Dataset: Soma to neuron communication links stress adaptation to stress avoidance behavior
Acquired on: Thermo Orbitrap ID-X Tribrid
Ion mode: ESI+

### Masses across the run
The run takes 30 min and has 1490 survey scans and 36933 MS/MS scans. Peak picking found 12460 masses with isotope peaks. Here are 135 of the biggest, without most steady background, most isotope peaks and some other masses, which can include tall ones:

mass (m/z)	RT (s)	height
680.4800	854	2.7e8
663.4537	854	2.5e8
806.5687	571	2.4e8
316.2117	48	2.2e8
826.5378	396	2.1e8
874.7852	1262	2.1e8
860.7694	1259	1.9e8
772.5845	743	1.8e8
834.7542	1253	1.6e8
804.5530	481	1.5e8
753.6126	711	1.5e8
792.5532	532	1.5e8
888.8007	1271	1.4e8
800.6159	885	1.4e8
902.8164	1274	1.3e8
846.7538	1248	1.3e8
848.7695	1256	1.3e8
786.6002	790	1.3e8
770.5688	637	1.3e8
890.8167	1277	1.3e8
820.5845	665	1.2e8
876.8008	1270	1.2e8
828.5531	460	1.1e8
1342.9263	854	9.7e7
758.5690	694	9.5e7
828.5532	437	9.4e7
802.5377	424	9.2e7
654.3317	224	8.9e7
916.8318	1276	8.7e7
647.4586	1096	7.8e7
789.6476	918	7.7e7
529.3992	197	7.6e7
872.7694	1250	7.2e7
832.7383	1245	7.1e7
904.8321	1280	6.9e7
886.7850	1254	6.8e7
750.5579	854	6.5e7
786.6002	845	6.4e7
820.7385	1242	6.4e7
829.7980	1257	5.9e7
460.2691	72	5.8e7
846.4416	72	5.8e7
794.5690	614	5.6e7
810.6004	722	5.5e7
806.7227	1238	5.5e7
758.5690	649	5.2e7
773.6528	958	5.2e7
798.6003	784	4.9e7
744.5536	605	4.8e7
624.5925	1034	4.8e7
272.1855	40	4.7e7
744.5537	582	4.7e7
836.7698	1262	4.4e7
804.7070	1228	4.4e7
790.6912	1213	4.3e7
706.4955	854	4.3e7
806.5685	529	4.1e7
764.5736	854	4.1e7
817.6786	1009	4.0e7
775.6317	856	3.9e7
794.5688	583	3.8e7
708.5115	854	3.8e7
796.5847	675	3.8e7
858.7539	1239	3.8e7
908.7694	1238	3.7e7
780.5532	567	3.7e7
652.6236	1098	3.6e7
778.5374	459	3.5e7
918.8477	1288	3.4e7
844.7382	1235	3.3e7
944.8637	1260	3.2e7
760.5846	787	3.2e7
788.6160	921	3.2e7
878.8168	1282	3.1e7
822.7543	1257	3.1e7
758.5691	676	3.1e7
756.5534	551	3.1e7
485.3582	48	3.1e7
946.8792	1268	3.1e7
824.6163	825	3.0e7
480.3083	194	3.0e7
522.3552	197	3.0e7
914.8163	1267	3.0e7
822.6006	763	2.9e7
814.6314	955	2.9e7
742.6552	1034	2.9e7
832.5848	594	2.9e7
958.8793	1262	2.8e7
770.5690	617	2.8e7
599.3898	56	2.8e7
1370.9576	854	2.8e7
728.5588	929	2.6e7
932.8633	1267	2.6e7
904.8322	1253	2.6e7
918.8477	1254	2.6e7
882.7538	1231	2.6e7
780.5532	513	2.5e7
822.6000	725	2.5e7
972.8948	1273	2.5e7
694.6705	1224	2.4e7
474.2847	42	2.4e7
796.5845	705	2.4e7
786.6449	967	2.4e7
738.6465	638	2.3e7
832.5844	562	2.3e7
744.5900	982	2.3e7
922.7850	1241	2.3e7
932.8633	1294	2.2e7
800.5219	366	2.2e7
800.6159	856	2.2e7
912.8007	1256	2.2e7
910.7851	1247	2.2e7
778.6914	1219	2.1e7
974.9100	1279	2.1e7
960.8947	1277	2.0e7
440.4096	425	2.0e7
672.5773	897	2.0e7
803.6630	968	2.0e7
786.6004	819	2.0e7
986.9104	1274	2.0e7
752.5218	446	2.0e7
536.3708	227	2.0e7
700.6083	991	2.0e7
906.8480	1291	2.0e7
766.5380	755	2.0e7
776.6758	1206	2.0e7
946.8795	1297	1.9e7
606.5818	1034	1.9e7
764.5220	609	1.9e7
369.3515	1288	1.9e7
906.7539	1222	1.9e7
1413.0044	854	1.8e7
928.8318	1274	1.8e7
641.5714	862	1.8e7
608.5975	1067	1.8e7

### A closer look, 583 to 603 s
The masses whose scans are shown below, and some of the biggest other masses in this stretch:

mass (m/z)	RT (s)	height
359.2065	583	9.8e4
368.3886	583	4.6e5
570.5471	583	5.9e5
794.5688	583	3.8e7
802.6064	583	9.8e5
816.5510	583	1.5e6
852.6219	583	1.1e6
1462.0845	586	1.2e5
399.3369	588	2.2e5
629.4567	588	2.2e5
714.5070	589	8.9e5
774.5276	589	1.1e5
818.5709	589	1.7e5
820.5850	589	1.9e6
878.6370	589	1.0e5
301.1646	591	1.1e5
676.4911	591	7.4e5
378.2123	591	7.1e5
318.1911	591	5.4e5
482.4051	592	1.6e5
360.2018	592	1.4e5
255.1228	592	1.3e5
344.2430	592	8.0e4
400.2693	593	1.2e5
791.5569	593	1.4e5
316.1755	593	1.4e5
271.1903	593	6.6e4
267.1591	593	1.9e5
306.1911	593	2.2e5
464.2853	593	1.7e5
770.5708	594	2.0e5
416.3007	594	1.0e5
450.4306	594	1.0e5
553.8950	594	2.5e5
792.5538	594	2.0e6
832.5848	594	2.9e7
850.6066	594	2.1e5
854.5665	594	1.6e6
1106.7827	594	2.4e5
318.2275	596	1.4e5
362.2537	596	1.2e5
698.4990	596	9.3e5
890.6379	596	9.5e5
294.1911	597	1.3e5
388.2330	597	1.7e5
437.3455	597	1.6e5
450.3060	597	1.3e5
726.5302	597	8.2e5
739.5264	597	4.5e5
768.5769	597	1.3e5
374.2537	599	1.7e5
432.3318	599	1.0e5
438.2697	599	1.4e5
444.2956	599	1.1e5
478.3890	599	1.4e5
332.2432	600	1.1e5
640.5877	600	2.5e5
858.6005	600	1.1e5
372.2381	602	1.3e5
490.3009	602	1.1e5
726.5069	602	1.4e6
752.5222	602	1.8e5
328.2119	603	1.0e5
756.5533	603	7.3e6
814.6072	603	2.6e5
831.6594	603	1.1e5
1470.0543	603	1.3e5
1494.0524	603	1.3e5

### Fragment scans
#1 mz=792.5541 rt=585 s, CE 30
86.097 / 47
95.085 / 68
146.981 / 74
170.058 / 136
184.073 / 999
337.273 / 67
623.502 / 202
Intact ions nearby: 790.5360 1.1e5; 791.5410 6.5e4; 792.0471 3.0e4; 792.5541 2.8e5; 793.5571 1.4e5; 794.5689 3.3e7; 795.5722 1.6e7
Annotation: Ion C45H79NO8P+, likely [M+H]+ of C45H78NO8P; structure open. Confidence 0.99. Class: Glycerophospholipids.
Structure candidates for C45H78NO8P [M+H]+, most likely first: PE-NMe2(18:2(9Z,12Z)/20:4(5Z,8Z,11Z,14Z)), CCCCCC=CCC=CCC=CCC=CCCCC(=O)OC(COC(=O)CCCCCCCC=CCC=CCCCCC)COP(=O)(O)OCCN(C)C: 25%; PE-NMe2(20:4(5Z,8Z,11Z,14Z)/18:2(9Z,12Z)), CCCCCC=CCC=CCC=CCC=CCCCC(=O)OCC(COP(=O)(O)OCCN(C)C)OC(=O)CCCCCCCC=CCC=CCCCCC: 23%; other: 52%
Fragment ions: 623.502: C41H67O4+; 337.273: C21H37O3+; 184.073: C5H15NO4P+; 170.058: C4H13NO4P+; 95.085: C7H11+; 86.097: C5H12N+

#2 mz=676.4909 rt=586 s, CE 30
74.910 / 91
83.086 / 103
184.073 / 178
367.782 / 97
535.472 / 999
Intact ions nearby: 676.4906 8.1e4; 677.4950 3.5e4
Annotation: Ion formula C36H71NO8P+; adduct and structure open. Confidence 0.99. Class: Glycerophospholipids.
Fragment ions: 535.472: C34H63O4+; 184.073: C5H15NO4P+; 83.086: C6H11+

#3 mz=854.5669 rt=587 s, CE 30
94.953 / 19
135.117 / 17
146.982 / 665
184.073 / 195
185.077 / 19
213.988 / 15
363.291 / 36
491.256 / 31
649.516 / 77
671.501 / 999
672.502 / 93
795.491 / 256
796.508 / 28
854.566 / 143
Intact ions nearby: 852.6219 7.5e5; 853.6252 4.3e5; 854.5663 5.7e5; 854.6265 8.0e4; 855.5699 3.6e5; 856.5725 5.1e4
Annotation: Ion C48H82NNaO8P+, likely [M+Na]+ of C48H82NO8P; structure open. Confidence 0.87. Class: Glycerophospholipids.
Fragment ions: 854.566: C48H82NNaO8P+ (precursor); 795.491: C45H73NaO8P+ (loss of C3H9N); 146.982: C2H5NaO4P+

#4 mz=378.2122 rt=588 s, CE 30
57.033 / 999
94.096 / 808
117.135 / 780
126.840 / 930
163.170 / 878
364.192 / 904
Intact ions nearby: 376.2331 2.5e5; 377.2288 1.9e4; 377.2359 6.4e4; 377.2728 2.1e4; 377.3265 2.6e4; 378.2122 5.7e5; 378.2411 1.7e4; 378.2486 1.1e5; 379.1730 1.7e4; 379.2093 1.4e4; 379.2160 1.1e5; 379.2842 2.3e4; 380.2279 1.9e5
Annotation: Ion formula C17H32NO8+; adduct and structure open. A better scan would help confirm this. Some main peaks are unassigned, so the spectrum may be mixed.

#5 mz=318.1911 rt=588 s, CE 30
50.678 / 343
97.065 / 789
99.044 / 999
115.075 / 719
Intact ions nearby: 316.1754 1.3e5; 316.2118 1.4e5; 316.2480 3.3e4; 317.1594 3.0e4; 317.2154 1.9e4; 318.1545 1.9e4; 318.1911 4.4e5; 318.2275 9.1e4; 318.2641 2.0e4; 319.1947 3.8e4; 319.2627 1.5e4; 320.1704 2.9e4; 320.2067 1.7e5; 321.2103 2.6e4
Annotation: Ion formula C15H28NO6+; adduct and structure open. Confidence 0.94.
Fragment ions: 115.075: C6H11O2+; 99.044: C5H7O2+; 97.065: C6H9O+

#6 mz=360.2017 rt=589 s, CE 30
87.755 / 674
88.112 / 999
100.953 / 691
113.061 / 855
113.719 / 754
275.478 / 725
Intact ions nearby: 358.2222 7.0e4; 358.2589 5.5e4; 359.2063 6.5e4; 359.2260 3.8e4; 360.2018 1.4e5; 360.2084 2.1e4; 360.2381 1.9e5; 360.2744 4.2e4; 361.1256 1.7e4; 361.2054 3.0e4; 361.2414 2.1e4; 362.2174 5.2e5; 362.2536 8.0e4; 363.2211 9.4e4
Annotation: Ion formula C17H30NO7+; adduct and structure open. Another ion of the same compound would help confirm this. Some main peaks are unassigned, so the spectrum may be mixed. The spectrum may be mixed.

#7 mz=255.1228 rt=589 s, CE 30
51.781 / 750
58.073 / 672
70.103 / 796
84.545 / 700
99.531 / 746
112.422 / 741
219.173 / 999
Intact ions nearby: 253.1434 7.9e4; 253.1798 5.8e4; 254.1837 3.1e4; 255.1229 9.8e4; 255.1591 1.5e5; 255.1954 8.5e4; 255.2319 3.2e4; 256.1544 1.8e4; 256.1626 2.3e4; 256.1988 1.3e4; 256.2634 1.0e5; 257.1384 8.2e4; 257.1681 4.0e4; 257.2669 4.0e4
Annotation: Tentative composition C13H19O5+. Another ion of the same compound would help confirm this. Some main peaks are unassigned, so the spectrum may be mixed. The spectrum may be mixed.

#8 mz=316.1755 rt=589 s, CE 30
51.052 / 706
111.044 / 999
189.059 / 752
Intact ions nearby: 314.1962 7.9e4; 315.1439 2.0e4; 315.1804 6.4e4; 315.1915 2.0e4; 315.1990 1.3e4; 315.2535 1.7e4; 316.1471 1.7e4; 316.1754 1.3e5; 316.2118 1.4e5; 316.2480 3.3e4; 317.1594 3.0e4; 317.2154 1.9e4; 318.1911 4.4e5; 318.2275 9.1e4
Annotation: Tentative composition C15H26NO6+. A better scan would help confirm this. The spectrum may be mixed.

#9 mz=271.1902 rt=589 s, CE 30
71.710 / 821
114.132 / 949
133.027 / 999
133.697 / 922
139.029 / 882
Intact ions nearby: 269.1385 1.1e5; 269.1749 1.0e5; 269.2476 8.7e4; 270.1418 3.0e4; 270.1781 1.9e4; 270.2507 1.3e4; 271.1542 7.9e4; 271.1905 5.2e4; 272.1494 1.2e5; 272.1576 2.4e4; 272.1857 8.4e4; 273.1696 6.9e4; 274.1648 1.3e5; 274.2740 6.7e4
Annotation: Tentative composition C15H27O4+. Another ion of the same compound would help confirm this. Some main peaks are unassigned, so the spectrum may be mixed. The spectrum may be mixed.

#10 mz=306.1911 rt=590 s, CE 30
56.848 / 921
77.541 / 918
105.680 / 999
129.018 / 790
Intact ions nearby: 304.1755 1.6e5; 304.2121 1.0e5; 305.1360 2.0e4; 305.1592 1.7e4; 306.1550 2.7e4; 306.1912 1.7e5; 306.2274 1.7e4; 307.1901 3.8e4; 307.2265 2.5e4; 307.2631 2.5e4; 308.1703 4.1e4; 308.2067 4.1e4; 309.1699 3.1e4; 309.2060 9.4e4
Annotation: Tentative composition C14H28NO6+. A better scan would help confirm this. Some main peaks are unassigned, so the spectrum may be mixed.

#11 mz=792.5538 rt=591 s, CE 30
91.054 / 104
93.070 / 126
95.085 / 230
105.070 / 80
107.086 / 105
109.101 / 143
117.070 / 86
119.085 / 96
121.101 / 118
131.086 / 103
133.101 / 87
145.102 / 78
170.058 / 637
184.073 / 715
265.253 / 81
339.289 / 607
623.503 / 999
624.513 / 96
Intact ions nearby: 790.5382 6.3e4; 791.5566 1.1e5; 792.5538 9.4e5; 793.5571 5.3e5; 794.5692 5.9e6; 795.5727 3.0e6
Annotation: Ion C45H79NO8P+, likely [M+H]+ of C45H78NO8P; structure open. Confidence 0.99. Class: Glycerophospholipids.
Structure candidates for C45H78NO8P [M+H]+, most likely first: PE-NMe2(20:5(5Z,8Z,11Z,14Z,17Z)/18:1(9Z)), CCC=CCC=CCC=CCC=CCC=CCCCC(=O)OCC(COP(=O)(O)OCCN(C)C)OC(=O)CCCCCCCC=CCCCCCCCC: 7%; PE-NMe2(18:1(9Z)/20:5(5Z,8Z,11Z,14Z,17Z)), CCC=CCC=CCC=CCC=CCC=CCCCC(=O)OC(COC(=O)CCCCCCCC=CCCCCCCCC)COP(=O)(O)OCCN(C)C: 5%; other: 88%
Fragment ions: 624.513: C44H66NO+; 623.503: C41H67O4+; 339.289: C21H39O3+; 184.073: C5H15NO4P+; 170.058: C4H13NO4P+; 145.102: C11H13+; 133.101: C10H13+; 131.086: C10H11+; 121.101: C9H13+; 119.085: C9H11+; 117.070: C9H9+; 109.101: C8H13+; 107.086: C8H11+; 105.070: C8H9+; 95.085: C7H11+; 93.070: C7H9+; 91.054: C7H7+

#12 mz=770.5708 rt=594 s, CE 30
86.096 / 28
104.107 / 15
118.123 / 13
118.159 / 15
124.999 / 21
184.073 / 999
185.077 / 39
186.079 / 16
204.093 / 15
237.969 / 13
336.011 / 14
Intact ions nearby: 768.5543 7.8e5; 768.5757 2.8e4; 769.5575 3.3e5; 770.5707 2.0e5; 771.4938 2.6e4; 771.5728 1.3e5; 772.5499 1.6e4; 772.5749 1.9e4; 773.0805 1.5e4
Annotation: Ion formula C43H81NO8P+; adduct and structure open. Confidence 1.00. Class: Glycerophospholipids.
Fragment ions: 184.073: C5H15NO4P+

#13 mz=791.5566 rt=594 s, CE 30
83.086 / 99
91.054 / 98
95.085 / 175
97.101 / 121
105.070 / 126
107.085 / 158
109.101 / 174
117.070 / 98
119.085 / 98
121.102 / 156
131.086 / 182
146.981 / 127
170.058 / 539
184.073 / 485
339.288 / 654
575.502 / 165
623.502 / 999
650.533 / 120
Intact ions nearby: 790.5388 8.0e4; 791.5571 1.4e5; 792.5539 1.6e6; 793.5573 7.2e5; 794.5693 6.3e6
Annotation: Small ions: 131.086 C10H11+, 119.085 C9H11+, 117.070 C9H9+, 109.101 C8H13+, 107.085 C8H11+, 105.070 C8H9+, 97.101 C7H13+, 95.085 C7H11+, 91.054 C7H7+, 83.086 C6H11+.

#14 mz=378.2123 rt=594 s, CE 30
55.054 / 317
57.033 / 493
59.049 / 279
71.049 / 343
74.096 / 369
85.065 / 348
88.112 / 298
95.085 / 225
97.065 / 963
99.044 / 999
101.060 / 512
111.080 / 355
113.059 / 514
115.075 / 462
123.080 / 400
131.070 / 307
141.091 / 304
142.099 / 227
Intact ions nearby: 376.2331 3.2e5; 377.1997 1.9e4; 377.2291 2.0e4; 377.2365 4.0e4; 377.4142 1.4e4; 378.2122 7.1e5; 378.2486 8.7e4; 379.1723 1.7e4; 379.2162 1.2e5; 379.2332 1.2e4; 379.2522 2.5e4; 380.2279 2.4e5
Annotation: Ion formula C17H32NO8+; adduct and structure open. Confidence 0.95.
Fragment ions: 141.091: C8H13O2+; 131.070: C6H11O3+; 123.080: C8H11O+; 115.075: C6H11O2+; 113.059: C6H9O2+; 111.080: C7H11O+; 101.060: C5H9O2+; 99.044: C5H7O2+; 97.065: C6H9O+; 95.085: C7H11+; 85.065: C5H9O+; 71.049: C4H7O+; 59.049: C3H7O+; 57.033: C3H5O+; 55.054: C4H7+

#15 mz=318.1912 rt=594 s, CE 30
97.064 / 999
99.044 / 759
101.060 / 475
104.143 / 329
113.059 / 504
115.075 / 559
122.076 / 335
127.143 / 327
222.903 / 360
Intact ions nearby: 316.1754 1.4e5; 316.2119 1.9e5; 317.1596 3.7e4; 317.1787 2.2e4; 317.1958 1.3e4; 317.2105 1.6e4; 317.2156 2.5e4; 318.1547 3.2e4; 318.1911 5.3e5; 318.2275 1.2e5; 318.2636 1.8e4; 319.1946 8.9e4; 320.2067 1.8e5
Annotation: Tentative composition C15H28NO6+. Confidence 0.87.
Fragment ions: 115.075: C6H11O2+; 113.059: C6H9O2+; 101.060: C5H9O2+; 99.044: C5H7O2+; 97.064: C6H9O+

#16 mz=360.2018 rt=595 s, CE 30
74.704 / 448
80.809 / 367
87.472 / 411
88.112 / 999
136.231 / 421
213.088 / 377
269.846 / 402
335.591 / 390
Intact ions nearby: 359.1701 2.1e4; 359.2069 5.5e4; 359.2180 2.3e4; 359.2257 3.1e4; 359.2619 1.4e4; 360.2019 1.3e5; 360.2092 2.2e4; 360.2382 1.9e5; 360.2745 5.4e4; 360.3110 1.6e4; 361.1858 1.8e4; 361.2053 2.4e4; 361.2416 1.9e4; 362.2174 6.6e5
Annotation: Tentative composition C17H30NO7+. Another ion of the same compound would help confirm this. Some main peaks are unassigned, so the spectrum may be mixed. The spectrum may be mixed.

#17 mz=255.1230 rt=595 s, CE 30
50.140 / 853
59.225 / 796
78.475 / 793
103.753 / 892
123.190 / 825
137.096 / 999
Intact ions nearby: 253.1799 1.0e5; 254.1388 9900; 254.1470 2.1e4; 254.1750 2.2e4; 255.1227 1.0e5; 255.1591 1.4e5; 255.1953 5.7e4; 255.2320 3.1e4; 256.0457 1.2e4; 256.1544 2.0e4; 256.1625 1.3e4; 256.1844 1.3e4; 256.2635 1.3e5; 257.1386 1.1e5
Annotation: Tentative composition C13H19O5+. Another ion of the same compound would help confirm this. Some main peaks are unassigned, so the spectrum may be mixed. The spectrum may be mixed.

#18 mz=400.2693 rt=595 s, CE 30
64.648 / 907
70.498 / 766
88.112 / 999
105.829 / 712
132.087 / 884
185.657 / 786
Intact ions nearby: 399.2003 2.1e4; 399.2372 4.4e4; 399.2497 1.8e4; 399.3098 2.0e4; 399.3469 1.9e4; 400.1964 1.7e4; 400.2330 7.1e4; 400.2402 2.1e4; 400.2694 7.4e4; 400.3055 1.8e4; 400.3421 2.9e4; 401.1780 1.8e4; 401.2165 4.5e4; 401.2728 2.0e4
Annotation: Tentative composition C21H38NO6+. A better scan would help confirm this. Some main peaks are unassigned, so the spectrum may be mixed. The spectrum may be mixed.

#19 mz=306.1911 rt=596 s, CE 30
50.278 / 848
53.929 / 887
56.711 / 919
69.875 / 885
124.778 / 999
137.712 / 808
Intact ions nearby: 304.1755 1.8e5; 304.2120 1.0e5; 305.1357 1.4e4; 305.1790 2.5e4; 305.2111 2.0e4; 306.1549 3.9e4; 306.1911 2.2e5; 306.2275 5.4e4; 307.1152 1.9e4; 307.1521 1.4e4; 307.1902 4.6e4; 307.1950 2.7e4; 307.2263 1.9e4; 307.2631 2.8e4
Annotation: Tentative composition C14H28NO6+. A better scan would help confirm this. Some main peaks are unassigned, so the spectrum may be mixed.

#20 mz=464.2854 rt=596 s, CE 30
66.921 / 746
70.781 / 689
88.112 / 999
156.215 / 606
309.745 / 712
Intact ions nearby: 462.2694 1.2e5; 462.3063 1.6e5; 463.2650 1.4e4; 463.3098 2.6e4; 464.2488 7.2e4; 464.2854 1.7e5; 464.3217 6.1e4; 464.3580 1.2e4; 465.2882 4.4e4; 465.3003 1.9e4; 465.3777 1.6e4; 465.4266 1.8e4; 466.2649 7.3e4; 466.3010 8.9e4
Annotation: Tentative composition C22H42NO9+. Another ion of the same compound would help confirm this. Some main peaks are unassigned, so the spectrum may be mixed.

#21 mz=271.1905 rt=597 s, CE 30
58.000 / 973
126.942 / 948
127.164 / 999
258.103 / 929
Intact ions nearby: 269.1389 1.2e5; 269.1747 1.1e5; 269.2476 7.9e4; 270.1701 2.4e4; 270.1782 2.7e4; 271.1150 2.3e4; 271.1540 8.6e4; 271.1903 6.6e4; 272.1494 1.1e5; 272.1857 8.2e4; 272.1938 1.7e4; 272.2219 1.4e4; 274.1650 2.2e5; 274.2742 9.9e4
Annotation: Tentative composition C15H27O4+. Another ion of the same compound would help confirm this. Some main peaks are unassigned, so the spectrum may be mixed. The spectrum may be mixed.

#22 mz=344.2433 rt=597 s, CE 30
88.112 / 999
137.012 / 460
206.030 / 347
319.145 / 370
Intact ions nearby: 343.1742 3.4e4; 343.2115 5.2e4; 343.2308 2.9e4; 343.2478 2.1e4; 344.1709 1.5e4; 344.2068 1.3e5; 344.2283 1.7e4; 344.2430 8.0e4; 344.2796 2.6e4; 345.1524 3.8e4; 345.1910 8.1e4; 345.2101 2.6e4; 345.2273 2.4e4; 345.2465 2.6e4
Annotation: Tentative composition C18H34NO5+. A better scan would help confirm this. The spectrum may be mixed.

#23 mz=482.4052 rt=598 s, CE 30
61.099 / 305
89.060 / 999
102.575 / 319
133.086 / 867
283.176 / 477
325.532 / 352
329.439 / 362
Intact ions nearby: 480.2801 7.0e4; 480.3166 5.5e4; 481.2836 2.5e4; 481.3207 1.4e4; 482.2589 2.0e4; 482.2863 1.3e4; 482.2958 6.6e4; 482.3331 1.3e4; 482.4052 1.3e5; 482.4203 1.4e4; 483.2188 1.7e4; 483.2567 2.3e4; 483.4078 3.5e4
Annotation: Ion C25H56NO7+, likely [M+NH4]+ of C25H52O7; structure open. Confidence 0.98. Class: Organooxygen compounds. The spectrum may be mixed.

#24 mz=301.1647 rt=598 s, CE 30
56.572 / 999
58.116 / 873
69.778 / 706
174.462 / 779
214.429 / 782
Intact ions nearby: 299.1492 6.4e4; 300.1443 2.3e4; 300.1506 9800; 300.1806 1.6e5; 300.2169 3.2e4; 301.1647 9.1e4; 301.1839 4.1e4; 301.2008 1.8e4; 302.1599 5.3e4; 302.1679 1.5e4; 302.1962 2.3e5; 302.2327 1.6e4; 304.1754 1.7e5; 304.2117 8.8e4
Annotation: Tentative composition C15H25O6+. Another ion of the same compound would help confirm this. Some main peaks are unassigned, so the spectrum may be mixed.

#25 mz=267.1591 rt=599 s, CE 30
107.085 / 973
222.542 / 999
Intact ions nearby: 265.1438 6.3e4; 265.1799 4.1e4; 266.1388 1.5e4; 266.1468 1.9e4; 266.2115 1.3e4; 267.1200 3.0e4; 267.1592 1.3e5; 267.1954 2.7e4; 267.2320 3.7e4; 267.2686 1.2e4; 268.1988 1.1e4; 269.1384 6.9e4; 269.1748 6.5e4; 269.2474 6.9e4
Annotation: Tentative composition C15H23O4+. A better scan would help confirm this. Some main peaks are unassigned, so the spectrum may be mixed.

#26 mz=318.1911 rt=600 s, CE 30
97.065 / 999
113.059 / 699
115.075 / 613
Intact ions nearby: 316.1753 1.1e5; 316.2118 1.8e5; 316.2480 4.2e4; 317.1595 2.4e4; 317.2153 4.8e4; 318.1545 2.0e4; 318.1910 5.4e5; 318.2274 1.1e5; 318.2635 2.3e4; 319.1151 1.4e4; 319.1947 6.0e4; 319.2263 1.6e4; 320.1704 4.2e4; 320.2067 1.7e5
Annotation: Ion formula C15H28NO6+; adduct and structure open. Confidence 0.92.
Fragment ions: 115.075: C6H11O2+; 113.059: C6H9O2+; 97.065: C6H9O+

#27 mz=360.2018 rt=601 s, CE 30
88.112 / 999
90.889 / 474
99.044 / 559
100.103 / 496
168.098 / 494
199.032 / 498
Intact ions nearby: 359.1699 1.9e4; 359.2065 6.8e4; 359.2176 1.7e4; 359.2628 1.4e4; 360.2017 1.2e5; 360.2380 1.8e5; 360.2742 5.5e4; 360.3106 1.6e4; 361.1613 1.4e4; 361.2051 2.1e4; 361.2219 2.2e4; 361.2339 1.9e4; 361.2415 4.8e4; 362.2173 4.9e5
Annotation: Tentative composition C17H30NO7+. Another ion of the same compound would help confirm this. Some main peaks are unassigned, so the spectrum may be mixed. The spectrum may be mixed.

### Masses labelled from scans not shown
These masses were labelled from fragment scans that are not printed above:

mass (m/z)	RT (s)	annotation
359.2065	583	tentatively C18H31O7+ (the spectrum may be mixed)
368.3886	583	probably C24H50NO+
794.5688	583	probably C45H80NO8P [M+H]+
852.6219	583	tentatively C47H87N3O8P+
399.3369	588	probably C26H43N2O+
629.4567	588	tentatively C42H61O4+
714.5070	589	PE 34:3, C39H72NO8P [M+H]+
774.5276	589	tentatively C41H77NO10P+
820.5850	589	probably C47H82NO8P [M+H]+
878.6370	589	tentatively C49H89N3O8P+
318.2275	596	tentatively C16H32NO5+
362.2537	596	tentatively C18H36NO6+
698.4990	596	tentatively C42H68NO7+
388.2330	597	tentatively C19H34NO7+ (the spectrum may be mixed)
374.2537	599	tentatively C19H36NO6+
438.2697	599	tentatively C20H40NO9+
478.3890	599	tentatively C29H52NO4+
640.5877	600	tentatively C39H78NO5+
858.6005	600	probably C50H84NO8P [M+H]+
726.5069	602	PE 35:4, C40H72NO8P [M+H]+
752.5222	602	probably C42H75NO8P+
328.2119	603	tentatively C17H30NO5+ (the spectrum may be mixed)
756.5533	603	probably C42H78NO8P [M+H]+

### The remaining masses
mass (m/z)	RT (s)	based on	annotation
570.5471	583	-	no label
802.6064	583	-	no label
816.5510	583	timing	probably [M+Na]+ of the molecule that gives 794.5688 (C45H80NO8P)
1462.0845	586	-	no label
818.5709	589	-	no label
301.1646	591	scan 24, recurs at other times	tentatively C15H25O6+ (the spectrum may be mixed) (perhaps background, or a peak's tail)
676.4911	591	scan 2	C36H71NO8P+
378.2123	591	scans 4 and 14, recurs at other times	probably C17H32NO8+ (the spectrum may be mixed) (perhaps background, or a peak's tail)
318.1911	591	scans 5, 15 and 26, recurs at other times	C15H28NO6+ (perhaps background, or a peak's tail)
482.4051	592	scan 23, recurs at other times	probably C25H52O7 [M+NH4]+ (the spectrum may be mixed) (perhaps background, or a peak's tail)
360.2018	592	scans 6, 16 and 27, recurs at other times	probably C17H30NO7+ (the spectrum may be mixed) (perhaps background, or a peak's tail)
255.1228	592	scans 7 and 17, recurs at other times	tentatively C13H19O5+ (the spectrum may be mixed) (perhaps background, or a peak's tail)
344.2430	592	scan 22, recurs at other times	tentatively C18H34NO5+ (the spectrum may be mixed) (perhaps background, or a peak's tail)
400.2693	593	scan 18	tentatively C21H38NO6+ (the spectrum may be mixed)
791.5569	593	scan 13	no label
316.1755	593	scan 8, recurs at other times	tentatively C15H26NO6+ (the spectrum may be mixed) (perhaps background, or a peak's tail)
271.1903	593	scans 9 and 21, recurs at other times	tentatively C15H27O4+ (the spectrum may be mixed) (perhaps background, or a peak's tail)
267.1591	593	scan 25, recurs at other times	tentatively C15H23O4+ (the spectrum may be mixed) (perhaps background, or a peak's tail)
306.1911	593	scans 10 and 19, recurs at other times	tentatively C14H28NO6+ (the spectrum may be mixed) (perhaps background, or a peak's tail)
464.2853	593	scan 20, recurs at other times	tentatively C22H42NO9+ (the spectrum may be mixed) (perhaps background, or a peak's tail)
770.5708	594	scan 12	C43H81NO8P+
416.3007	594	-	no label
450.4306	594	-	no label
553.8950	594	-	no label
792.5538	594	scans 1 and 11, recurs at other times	probably C45H78NO8P [M+H]+ (perhaps background, or a peak's tail)
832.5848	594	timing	probably [M+H]+ of the molecule that gives 854.5665 (C48H82NO8P)
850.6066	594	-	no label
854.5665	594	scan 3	probably C48H82NO8P [M+Na]+
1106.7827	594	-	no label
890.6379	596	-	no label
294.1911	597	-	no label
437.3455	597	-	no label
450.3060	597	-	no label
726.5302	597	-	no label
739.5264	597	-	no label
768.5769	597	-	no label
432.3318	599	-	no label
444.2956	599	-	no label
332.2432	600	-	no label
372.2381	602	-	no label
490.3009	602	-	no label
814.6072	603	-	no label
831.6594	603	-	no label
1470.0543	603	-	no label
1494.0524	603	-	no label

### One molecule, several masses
- At 583 s, 2 masses probably come from one molecule, C45H80NO8P: 794.5688 [M+H]+ and 816.5510 [M+Na]+.
- At 594 s, 2 masses probably come from one molecule, C48H82NO8P: 854.5665 [M+Na]+ and 832.5848 [M+H]+.